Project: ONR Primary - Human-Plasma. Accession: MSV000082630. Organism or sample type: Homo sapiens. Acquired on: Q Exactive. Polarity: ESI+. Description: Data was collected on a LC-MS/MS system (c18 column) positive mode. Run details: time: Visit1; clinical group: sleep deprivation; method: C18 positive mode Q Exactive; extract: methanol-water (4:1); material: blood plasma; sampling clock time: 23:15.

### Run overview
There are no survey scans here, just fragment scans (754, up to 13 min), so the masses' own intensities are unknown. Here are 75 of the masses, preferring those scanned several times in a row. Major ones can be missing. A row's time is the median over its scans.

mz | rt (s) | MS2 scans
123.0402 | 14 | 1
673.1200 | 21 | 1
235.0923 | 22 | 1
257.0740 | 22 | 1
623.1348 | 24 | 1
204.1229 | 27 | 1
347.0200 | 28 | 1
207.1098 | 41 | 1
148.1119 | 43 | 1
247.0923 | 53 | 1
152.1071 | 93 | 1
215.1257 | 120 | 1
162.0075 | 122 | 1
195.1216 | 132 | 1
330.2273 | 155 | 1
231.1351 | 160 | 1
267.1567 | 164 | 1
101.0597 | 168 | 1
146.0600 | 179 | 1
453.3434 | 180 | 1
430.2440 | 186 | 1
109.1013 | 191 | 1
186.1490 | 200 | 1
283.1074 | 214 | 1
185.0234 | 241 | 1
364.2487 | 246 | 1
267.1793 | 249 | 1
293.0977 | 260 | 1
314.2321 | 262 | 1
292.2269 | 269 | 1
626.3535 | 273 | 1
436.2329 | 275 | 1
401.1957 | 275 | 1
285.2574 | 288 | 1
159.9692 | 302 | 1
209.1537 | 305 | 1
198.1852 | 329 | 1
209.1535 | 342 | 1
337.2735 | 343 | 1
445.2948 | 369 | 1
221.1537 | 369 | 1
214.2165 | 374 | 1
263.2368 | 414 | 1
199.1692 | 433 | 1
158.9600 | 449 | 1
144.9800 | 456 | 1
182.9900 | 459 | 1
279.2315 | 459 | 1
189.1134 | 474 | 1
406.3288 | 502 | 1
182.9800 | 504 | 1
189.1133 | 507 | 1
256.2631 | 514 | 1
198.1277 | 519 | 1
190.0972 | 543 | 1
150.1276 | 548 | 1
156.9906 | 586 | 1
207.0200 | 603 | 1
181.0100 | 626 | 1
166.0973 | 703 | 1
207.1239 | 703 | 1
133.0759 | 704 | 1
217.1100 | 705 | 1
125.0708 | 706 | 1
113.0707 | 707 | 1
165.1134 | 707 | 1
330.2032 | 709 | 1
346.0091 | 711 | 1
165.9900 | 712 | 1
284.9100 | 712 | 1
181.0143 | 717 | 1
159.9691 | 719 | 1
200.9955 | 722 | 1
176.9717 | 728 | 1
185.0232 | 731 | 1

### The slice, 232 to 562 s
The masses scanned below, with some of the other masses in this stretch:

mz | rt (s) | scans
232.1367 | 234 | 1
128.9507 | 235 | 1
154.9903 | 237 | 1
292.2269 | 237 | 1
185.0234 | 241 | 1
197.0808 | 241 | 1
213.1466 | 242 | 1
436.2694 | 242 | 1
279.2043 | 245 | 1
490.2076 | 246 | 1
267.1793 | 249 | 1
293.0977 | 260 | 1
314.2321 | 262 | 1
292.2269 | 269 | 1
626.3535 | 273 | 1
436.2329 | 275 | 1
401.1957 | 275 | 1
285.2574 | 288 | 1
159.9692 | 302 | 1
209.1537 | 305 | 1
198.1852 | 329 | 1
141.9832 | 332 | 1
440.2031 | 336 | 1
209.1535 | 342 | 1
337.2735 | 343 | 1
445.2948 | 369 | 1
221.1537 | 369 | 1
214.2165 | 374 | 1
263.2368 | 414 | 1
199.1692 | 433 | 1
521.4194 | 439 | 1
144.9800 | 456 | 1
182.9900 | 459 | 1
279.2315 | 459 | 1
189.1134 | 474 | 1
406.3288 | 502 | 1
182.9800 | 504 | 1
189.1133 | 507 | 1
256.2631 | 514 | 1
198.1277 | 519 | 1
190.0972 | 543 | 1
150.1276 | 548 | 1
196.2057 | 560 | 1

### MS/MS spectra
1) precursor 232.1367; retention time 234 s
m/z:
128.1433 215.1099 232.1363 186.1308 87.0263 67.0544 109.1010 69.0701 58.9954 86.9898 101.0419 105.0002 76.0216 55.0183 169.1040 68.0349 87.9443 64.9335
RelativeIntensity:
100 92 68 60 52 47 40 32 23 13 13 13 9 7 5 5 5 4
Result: [M+H]+ of C11H21NO2S, probably 2-heptyl-1,3-thiazolidine-4-carboxylic acid, CCCCCCCC1NC(C(=O)O)CS1. Estimated probability 0.70.
Assigned peaks:
  m/z 232.1363 C11H22NO2S+ (precursor)
  m/z 215.1099 C11H19O2S+ loss of NH3
  m/z 186.1308 C10H20NS+ loss of CH2O2
  m/z 169.1040 C10H17S+ loss of CH5NO2
  m/z 128.1433 C8H18N+
  m/z 109.1010 C8H13+
  m/z 105.0002 C3H5O2S+
  m/z 101.0419 C5H9S+
  m/z 87.0263 C4H7S+
  m/z 86.9898 C3H3OS+
  m/z 76.0216 C2H6NS+
  m/z 69.0701 C5H9+
  m/z 67.0544 C5H7+
  m/z 58.9954 C2H3S+
  m/z 55.0183 C3H3O+
Ranked candidates for C11H21NO2S [M+H]+:
  2-heptyl-1,3-thiazolidine-4-carboxylic acid, CCCCCCCC1NC(C(=O)O)CS1, p=0.70
  2-heptan-3-yl-1,3-thiazolidine-4-carboxylic acid, CCCCC(CC)C1NC(C(=O)O)CS1, p=0.03
  other, p=0.27

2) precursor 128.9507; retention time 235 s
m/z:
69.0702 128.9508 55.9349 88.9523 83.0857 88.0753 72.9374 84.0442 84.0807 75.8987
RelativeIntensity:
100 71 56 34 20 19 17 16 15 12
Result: Likely iron adduct ion: FeC2H3NO2+. This scan alone may not settle the call. Estimated probability 0.95.

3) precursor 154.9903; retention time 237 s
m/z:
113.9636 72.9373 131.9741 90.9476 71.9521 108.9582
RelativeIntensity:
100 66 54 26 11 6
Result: Likely inorganic or metal-containing ion. Estimated probability 0.80.

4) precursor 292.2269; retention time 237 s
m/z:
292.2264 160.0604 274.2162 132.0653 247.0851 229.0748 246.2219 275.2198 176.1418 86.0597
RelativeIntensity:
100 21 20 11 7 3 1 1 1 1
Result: Best ion formula, uncertain: C18H30NO2+.

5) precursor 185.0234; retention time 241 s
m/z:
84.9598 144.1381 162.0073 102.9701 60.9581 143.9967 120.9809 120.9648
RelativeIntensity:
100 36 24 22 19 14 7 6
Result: Likely calcium adduct ion: CaC5H9N2O3+. Estimated probability 0.93.

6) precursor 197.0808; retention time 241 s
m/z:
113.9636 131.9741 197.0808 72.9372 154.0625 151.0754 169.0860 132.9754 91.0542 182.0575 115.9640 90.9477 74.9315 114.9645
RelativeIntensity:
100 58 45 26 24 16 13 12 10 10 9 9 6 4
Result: Ion C10H13O4+, likely [M+H]+ of C10H12O4; structure open. Much of the strong signal is not assigned to this ion.

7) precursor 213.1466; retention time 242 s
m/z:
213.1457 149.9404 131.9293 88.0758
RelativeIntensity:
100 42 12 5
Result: Likely inorganic or metal-containing ion. Estimated probability 0.80.

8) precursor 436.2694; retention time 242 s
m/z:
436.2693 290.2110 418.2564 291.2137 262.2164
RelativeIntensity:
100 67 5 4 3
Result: Ion C24H38NO6+, likely [M+H]+ of C24H37NO6; structure open. Estimated probability 0.76.
Assigned peaks:
  m/z 436.2693 C24H38NO6+ (precursor)
  m/z 290.2110 C18H28NO2+
  m/z 262.2164 C17H28NO+

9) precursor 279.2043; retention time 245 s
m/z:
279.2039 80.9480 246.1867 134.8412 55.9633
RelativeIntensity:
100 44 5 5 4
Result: Best ion formula, uncertain: C14H28N2NaO2+. This ion alone may not settle the call.

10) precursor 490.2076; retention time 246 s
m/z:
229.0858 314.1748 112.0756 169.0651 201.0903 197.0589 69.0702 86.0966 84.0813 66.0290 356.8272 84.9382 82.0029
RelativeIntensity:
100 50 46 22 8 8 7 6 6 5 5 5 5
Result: Ion C25H32NO9+, likely [M+H]+ of C25H31NO9; structure open. Estimated probability 0.88.
Assigned peaks:
  m/z 314.1748 C19H24NO3+
  m/z 229.0858 C14H13O3+
  m/z 201.0903 C13H13O2+
  m/z 197.0589 C13H9O2+
  m/z 169.0651 C12H9O+
  m/z 112.0756 C6H10NO+
  m/z 86.0966 C5H12N+
  m/z 84.0813 C5H10N+
  m/z 69.0702 C5H9+
Ranked candidates for C25H31NO9 [M+H]+:
  COc1cc(C=CC=CC=CC(=O)N2CCCCC2)ccc1OC1OC(C(=O)O)C(O)C(O)C1O (in silico), p=0.15
  other, p=0.85

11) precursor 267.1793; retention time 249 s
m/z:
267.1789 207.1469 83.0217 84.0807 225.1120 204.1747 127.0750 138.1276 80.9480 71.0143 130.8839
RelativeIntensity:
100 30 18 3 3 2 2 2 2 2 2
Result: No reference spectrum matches. Formula: undetermined. Low-mass fragments fit 138.1276 C9H16N+, 84.0807 C5H10N+.

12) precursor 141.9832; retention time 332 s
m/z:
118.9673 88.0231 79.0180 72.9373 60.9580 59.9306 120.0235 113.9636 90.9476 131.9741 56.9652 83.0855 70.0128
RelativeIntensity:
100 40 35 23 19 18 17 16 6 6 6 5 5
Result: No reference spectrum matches. Formula: undetermined. Low-mass fragments fit 79.0180 C5H3O+.

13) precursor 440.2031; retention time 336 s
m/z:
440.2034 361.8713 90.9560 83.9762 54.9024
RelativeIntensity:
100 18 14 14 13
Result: Best ion formula, uncertain: C23H31NNaO6+. This ion alone may not settle the call.

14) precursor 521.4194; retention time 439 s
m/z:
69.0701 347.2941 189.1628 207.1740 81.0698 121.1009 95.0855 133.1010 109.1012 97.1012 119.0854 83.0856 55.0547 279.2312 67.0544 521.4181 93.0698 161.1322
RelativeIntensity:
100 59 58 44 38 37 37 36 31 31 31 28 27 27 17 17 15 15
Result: Ion C32H57O5+, likely [M+H]+ of C32H56O5; structure open. Estimated probability 0.70.
Assigned peaks:
  m/z 521.4181 C32H57O5+ (precursor)
  m/z 347.2941 C23H39O2+
  m/z 279.2312 C18H31O2+
  m/z 207.1740 C14H23O+
  m/z 189.1628 C14H21+
  m/z 161.1322 C12H17+
  m/z 133.1010 C10H13+
  m/z 121.1009 C9H13+
  m/z 119.0854 C9H11+
  m/z 109.1012 C8H13+
  m/z 97.1012 C7H13+
  m/z 95.0855 C7H11+
  m/z 93.0698 C7H9+
  m/z 83.0856 C6H11+
  m/z 81.0698 C6H9+
  m/z 69.0701 C5H9+
  m/z 67.0544 C5H7+
  m/z 55.0547 C4H7+

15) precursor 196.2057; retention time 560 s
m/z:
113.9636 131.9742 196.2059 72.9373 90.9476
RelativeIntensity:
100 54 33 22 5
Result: Likely inorganic or metal-containing ion. Estimated probability 0.80.

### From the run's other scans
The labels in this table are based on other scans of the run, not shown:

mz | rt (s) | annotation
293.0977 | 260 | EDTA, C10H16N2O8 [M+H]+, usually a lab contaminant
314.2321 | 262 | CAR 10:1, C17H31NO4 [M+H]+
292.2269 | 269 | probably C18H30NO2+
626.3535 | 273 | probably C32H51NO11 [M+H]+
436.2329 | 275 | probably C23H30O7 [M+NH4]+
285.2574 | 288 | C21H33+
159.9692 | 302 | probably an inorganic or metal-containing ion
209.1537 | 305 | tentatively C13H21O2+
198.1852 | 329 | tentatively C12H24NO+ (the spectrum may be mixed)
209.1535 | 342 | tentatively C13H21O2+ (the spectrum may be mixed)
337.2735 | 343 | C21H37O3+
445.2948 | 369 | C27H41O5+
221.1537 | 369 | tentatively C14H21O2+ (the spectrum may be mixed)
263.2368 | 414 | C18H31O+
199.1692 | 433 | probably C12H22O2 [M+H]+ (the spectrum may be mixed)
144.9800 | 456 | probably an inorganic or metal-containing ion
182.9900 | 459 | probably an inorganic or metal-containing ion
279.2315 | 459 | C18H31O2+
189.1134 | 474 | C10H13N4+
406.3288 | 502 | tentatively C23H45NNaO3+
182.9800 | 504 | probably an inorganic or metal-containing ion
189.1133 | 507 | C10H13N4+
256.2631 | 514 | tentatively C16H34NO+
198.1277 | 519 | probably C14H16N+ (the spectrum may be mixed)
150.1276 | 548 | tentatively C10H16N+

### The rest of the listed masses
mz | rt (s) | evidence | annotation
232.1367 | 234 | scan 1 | likely 2-heptyl-1,3-thiazolidine-4-carboxylic acid, C11H21NO2S [M+H]+
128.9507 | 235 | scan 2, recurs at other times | probably an iron adduct ion (perhaps background, or a peak's tail)
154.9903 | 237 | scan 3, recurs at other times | probably an inorganic or metal-containing ion (perhaps background, or a peak's tail)
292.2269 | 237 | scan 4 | tentatively C18H30NO2+
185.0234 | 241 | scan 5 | probably a calcium adduct ion
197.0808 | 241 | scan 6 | probably C10H12O4 [M+H]+ (the spectrum may be mixed)
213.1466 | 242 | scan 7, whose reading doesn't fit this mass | unlabelled
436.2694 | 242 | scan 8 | probably C24H37NO6 [M+H]+
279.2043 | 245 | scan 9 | tentatively C14H28N2NaO2+
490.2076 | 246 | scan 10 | probably C25H31NO9 [M+H]+
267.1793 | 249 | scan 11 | unlabelled
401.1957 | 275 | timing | probably [M+H-H2O]+ of the molecule that gives 436.2329 (C23H30O7)
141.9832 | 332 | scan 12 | unlabelled
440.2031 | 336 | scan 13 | tentatively C23H31NNaO6+
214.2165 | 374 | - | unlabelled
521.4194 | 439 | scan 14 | probably C32H56O5 [M+H]+
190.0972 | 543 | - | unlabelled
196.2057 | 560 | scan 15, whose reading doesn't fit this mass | unlabelled

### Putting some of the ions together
- At 275 s, 2 masses probably come from one molecule, C23H30O7: 436.2329 [M+NH4]+ and 401.1957 [M+H-H2O]+.